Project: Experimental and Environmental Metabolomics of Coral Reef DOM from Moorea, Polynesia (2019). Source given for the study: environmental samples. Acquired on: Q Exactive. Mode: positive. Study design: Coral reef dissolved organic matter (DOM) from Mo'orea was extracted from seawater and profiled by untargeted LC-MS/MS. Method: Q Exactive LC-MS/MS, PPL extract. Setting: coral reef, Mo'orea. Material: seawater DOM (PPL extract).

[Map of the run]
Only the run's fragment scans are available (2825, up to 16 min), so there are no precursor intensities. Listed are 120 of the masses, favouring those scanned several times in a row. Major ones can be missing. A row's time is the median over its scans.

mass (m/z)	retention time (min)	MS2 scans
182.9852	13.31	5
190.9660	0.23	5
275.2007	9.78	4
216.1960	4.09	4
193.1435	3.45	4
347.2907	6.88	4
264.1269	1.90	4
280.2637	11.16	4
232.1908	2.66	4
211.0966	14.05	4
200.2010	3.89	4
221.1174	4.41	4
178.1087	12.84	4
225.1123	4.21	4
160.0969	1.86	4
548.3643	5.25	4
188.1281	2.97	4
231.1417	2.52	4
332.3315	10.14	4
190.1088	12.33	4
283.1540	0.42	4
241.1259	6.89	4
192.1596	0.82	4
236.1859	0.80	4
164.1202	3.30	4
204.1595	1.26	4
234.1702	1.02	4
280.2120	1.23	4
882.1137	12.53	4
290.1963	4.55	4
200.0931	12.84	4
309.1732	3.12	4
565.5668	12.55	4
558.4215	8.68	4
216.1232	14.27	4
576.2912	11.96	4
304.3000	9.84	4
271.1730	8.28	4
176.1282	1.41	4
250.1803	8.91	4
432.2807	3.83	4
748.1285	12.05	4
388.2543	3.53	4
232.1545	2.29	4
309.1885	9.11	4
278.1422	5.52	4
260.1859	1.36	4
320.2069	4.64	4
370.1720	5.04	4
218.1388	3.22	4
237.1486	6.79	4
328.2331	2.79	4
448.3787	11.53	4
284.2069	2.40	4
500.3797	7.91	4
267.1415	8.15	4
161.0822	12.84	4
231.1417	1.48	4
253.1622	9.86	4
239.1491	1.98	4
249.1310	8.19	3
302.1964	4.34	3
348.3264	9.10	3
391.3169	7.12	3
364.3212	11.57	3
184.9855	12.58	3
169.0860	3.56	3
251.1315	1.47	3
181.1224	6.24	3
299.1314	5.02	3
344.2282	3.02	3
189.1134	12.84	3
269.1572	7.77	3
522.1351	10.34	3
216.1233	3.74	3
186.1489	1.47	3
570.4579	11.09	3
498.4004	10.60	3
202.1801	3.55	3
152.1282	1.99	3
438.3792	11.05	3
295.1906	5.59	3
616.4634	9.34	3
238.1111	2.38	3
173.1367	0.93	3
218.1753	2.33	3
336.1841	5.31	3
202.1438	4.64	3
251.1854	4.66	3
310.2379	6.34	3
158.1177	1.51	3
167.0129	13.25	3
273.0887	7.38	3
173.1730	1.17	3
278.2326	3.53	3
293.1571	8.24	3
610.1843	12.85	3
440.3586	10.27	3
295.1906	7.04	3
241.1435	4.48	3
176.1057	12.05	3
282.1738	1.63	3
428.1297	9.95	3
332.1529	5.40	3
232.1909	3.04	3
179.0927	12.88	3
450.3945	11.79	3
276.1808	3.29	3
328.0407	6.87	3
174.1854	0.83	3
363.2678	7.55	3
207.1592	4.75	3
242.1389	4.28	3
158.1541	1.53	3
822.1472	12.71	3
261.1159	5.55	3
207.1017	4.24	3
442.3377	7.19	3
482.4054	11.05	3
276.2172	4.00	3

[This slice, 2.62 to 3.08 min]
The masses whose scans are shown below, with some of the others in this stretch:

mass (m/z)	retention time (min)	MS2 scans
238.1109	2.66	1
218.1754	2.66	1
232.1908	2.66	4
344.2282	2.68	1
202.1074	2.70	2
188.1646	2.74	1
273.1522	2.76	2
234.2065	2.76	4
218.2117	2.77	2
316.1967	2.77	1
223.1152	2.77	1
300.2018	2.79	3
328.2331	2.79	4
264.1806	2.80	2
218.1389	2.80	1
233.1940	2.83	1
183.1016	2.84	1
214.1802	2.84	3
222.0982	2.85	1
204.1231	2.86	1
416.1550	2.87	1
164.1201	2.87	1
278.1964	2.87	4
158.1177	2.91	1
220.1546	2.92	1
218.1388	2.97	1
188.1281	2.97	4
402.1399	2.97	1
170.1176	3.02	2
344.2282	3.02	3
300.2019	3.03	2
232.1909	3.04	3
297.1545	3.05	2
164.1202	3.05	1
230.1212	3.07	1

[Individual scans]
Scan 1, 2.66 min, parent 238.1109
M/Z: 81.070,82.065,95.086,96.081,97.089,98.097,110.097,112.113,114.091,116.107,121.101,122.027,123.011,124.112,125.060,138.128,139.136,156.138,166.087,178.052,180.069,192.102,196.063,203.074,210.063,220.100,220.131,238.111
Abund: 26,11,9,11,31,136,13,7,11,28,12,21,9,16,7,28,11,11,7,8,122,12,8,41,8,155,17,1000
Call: Ion formula C9H20NO4S+; adduct and structure open.
Peak formulas, by exact mass:
238.111 precursor
220.100 C9H18NO3S+
203.074 C9H15O3S+
196.063 C6H14NO4S+
180.069 C6H14NO3S+
166.087 C9H12NO2+
156.138 C9H18NO+
138.128 C9H16N+
125.060 C7H9O2+
124.112 C8H14N+
123.011 C3H7O3S+
122.027 C3H8NO2S+
116.107 C6H14NO+
114.091 C6H12NO+
112.113 C7H14N+
110.097 C7H12N+
98.097 C6H12N+
96.081 C6H10N+
95.086 C7H11+
82.065 C5H8N+
81.070 C6H9+

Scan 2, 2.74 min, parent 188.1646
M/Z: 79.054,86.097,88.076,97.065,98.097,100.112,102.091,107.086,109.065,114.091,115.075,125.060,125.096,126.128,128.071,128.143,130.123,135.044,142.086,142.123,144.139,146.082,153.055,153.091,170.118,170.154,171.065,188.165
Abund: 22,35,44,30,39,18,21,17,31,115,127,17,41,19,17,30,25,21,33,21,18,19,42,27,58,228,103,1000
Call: Likely formula C10H21NO2 ([M+H]+, ion C10H22NO2+).
Peak formulas, by exact mass:
188.165 precursor
170.154 C10H20NO+
144.139 C8H18NO+
142.123 C8H16NO+
130.123 C7H16NO+
128.143 C8H18N+
126.128 C8H16N+
125.096 C8H13O+
115.075 C6H11O2+
114.091 C6H12NO+
107.086 C8H11+
102.091 C5H12NO+
100.112 C6H14N+
98.097 C6H12N+
97.065 C6H9O+
88.076 C4H10NO+
86.097 C5H12N+
79.054 C6H7+

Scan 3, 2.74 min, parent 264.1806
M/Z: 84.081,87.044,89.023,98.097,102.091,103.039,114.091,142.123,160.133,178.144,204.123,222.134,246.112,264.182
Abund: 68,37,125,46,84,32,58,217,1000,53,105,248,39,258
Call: Ion formula C12H26NO5+; adduct and structure open.
Peak formulas, by exact mass:
264.182 precursor
222.134 C9H20NO5+
204.123 C9H18NO4+
178.144 C8H20NO3+
160.133 C8H18NO2+
142.123 C8H16NO+
114.091 C6H12NO+
102.091 C5H12NO+
98.097 C6H12N+
89.023 C3H5O3+
84.081 C5H10N+

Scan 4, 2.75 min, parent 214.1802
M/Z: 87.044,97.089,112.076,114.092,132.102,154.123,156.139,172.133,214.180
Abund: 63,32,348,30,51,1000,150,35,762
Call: Ion formula C12H24NO2+; adduct and structure open.
Peak formulas, by exact mass:
214.180 precursor
156.139 C9H18NO+
154.123 C9H16NO+
132.102 C6H14NO2+
112.076 C6H10NO+
87.044 C4H7O2+

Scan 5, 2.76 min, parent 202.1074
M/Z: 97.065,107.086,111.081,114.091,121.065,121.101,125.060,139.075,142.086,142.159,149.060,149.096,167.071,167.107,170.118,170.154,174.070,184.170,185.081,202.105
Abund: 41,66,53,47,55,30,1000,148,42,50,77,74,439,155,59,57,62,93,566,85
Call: Ion formula C9H16NO4+; adduct and structure open.
Peak formulas, by exact mass:
185.081 C9H13O4+
167.071 C9H11O3+
149.060 C9H9O2+
139.075 C8H11O2+
125.060 C7H9O2+
121.065 C8H9O+
111.081 C7H11O+
107.086 C8H11+
97.065 C6H9O+

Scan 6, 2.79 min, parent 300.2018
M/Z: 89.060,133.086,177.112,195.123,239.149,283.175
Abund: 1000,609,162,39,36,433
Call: [M+NH4]+ of C12H26O7: Hexaethylene glycol, OCCOCCOCCOCCOCCOCCO. Class: Organooxygen compounds.
Peak formulas, by exact mass:
283.175 C12H27O7+
133.086 C6H13O3+ (*CCOCCOCCO)
89.060 C4H9O2+ (*CCOCCO)
Ranked candidates for C12H26O7 [M+NH4]+:
Hexaethylene glycol, OCCOCCOCCOCCOCCOCCO, p=95%
something else, p=5%

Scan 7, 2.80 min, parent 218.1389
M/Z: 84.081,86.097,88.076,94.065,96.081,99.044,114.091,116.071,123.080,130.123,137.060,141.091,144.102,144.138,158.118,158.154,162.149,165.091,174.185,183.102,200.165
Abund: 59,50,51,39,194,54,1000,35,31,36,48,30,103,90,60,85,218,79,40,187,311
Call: Ion formula C10H20NO4+; adduct and structure open.
Peak formulas, by exact mass:
183.102 C10H15O3+
165.091 C10H13O2+
162.149 C8H20NO2+
158.118 C8H16NO2+
137.060 C8H9O2+
99.044 C5H7O2+

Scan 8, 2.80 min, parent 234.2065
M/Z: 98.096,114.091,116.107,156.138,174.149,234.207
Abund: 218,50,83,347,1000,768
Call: Ion formula C12H28NO3+; adduct and structure open.
Peak formulas, by exact mass:
234.207 precursor
174.149 C9H20NO2+
156.138 C9H18NO+
116.107 C6H14NO+
114.091 C6H12NO+
98.096 C6H12N+

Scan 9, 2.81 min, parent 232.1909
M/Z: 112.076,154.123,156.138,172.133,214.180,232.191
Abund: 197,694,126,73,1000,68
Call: Likely formula C12H25NO3 ([M+H]+, ion C12H26NO3+).
Peak formulas, by exact mass:
232.191 precursor
214.180 C12H24NO2+
172.133 C9H18NO2+
156.138 C9H18NO+
154.123 C9H16NO+
112.076 C6H10NO+

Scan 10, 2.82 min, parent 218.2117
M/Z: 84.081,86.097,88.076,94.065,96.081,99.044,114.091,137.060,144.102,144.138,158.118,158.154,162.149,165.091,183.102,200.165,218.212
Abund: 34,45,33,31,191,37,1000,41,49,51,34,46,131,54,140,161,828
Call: Ion formula C12H28NO2+; adduct and structure open.
Peak formulas, by exact mass:
218.212 precursor
162.149 C8H20NO2+
158.154 C9H20NO+
144.138 C8H18NO+
114.091 C6H12NO+
96.081 C6H10N+
86.097 C5H12N+

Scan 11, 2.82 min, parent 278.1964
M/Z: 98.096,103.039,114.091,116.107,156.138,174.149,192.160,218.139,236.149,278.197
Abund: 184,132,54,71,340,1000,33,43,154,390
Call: Ion formula C13H28NO5+; adduct and structure open.
Peak formulas, by exact mass:
278.197 precursor
236.149 C10H22NO5+
218.139 C10H20NO4+
174.149 C9H20NO2+
156.138 C9H18NO+
116.107 C6H14NO+
114.091 C6H12NO+
103.039 C4H7O3+
98.096 C6H12N+

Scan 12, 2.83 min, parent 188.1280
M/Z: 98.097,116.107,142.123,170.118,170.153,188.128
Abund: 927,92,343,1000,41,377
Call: Ion formula C9H18NO3+; adduct and structure open.
Peak formulas, by exact mass:
188.128 precursor
170.118 C9H16NO2+
142.123 C8H16NO+
116.107 C6H14NO+
98.097 C6H12N+

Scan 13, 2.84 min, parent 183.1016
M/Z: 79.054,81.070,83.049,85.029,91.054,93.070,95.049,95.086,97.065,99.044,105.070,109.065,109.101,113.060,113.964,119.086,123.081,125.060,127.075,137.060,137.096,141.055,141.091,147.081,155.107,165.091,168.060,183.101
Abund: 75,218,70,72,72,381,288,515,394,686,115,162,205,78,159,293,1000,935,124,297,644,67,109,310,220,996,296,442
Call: Ion formula C10H15O3+; adduct and structure open.
Peak formulas, by exact mass:
183.101 precursor
165.091 C10H13O2+
155.107 C9H15O2+
147.081 C10H11O+
141.091 C8H13O2+
141.055 C7H9O3+
137.096 C9H13O+
137.060 C8H9O2+
127.075 C7H11O2+
125.060 C7H9O2+
119.086 C9H11+
113.060 C6H9O2+
109.101 C8H13+
109.065 C7H9O+
105.070 C8H9+
99.044 C5H7O2+
97.065 C6H9O+
95.086 C7H11+
95.049 C6H7O+
93.070 C7H9+
91.054 C7H7+
85.029 C4H5O2+
83.049 C5H7O+
81.070 C6H9+
79.054 C6H7+

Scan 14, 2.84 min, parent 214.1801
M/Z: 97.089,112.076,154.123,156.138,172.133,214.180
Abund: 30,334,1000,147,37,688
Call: Ion formula C12H24NO2+; adduct and structure open.
Peak formulas, by exact mass:
214.180 precursor
156.138 C9H18NO+
154.123 C9H16NO+
112.076 C6H10NO+

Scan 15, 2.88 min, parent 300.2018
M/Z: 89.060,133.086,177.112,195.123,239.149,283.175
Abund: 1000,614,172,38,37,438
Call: [M+NH4]+ of C12H26O7: Hexaethylene glycol, OCCOCCOCCOCCOCCOCCO. Class: Organooxygen compounds.
Peak formulas, by exact mass:
283.175 C12H27O7+
133.086 C6H13O3+ (*CCOCCOCCO)
89.060 C4H9O2+ (*CCOCCO)
Ranked candidates for C12H26O7 [M+NH4]+:
Hexaethylene glycol, OCCOCCOCCOCCOCCOCCO, p=95%
something else, p=5%

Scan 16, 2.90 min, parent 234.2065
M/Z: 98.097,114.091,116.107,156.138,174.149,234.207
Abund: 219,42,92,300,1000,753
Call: Ion formula C12H28NO3+; adduct and structure open. Class: Organooxygen compounds.
Peak formulas, by exact mass:
234.207 precursor
174.149 C9H20NO2+
156.138 C9H18NO+
116.107 C6H14NO+
114.091 C6H12NO+
98.097 C6H12N+

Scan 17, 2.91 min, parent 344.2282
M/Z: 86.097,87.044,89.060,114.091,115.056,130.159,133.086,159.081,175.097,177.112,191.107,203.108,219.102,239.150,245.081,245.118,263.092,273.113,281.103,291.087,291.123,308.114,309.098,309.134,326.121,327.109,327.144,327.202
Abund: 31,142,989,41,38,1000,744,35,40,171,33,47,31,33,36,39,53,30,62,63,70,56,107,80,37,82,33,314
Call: Ion formula C14H34NO8+; adduct and structure open.
Peak formulas, by exact mass:
327.202 C14H31O8+
177.112 C8H17O4+
175.097 C8H15O4+
133.086 C6H13O3+
89.060 C4H9O2+
87.044 C4H7O2+

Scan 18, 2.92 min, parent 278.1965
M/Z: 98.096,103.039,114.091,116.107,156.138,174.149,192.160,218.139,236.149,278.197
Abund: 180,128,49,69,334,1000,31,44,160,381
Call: Ion formula C13H28NO5+; adduct and structure open. Class: Carboxylic acids and derivatives.
Peak formulas, by exact mass:
278.197 precursor
236.149 C10H22NO5+
218.139 C10H20NO4+
174.149 C9H20NO2+
156.138 C9H18NO+
116.107 C6H14NO+
114.091 C6H12NO+
103.039 C4H7O3+
98.096 C6H12N+

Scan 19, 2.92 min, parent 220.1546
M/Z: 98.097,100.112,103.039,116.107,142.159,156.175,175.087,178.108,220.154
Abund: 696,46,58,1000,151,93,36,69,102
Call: Ion formula C10H22NO4+; adduct and structure open.
Peak formulas, by exact mass:
220.154 precursor
178.108 C7H16NO4+
142.159 C9H20N+
116.107 C6H14NO+
103.039 C4H7O3+
100.112 C6H14N+
98.097 C6H12N+

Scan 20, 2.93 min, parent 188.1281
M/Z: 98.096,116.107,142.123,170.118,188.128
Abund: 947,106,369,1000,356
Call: Ion formula C9H18NO3+; adduct and structure open.
Peak formulas, by exact mass:
188.128 precursor
170.118 C9H16NO2+
142.123 C8H16NO+
116.107 C6H14NO+
98.096 C6H12N+

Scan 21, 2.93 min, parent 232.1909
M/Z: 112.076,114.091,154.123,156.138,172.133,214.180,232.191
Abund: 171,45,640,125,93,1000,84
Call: Likely formula C12H25NO3 ([M+H]+, ion C12H26NO3+).
Peak formulas, by exact mass:
232.191 precursor
214.180 C12H24NO2+
172.133 C9H18NO2+
156.138 C9H18NO+
154.123 C9H16NO+
114.091 C6H12NO+
112.076 C6H10NO+

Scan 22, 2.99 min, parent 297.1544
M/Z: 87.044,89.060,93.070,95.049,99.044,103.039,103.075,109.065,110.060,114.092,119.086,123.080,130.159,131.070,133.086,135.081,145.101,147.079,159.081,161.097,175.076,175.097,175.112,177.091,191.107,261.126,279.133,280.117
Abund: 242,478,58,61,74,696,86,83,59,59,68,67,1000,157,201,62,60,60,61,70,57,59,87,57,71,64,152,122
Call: Likely formula C12H24O8 ([M+H]+, ion C12H25O8+).
Peak formulas, by exact mass:
177.091 C11H13O2+
175.097 C8H15O4+
161.097 C11H13O+
159.081 C11H11O+
145.101 C11H13+
135.081 C9H11O+
133.086 C6H13O3+
131.070 C6H11O3+
119.086 C9H11+
109.065 C7H9O+
103.075 C5H11O2+
103.039 C4H7O3+
99.044 C5H7O2+
95.049 C6H7O+
93.070 C7H9+
89.060 C4H9O2+
87.044 C4H7O2+

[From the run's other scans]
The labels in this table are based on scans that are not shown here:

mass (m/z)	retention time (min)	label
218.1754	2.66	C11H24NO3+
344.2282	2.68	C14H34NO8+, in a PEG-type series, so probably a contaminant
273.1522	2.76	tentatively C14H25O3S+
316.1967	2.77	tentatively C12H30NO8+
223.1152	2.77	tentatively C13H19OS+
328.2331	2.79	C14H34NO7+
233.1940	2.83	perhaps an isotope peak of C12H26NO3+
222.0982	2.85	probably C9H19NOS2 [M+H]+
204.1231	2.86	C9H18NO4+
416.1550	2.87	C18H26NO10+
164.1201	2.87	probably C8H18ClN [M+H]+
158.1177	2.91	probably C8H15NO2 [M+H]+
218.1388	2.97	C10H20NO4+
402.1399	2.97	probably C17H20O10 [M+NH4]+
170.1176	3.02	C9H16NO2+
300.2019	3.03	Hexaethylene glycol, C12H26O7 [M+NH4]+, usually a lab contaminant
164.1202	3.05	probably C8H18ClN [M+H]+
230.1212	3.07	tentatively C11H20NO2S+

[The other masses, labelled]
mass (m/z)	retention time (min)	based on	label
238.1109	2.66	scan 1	C9H20NO4S+
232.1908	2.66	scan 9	probably C12H25NO3 [M+H]+
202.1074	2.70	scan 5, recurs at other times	C9H16NO4+ (perhaps background, or a peak's tail)
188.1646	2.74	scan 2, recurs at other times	probably C10H21NO2 [M+H]+ (perhaps background, or a peak's tail)
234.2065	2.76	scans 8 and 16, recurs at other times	C12H28NO3+ (perhaps background, or a peak's tail)
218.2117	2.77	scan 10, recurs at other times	C12H28NO2+ (perhaps background, or a peak's tail)
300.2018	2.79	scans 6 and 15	Hexaethylene glycol, C12H26O7 [M+NH4]+, usually a lab contaminant
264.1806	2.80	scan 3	C12H26NO5+
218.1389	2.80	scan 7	C10H20NO4+
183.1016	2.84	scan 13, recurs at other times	C10H15O3+ (perhaps background, or a peak's tail)
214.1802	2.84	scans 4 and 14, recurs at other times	C12H24NO2+ (perhaps background, or a peak's tail)
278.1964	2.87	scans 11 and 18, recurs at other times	C13H28NO5+ (perhaps background, or a peak's tail)
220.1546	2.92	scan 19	C10H22NO4+
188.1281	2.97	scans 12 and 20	C9H18NO3+
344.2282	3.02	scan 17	C14H34NO8+, in a PEG-type series, so probably a contaminant
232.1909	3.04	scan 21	probably C12H25NO3 [M+H]+
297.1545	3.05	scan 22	probably C12H24O8 [M+H]+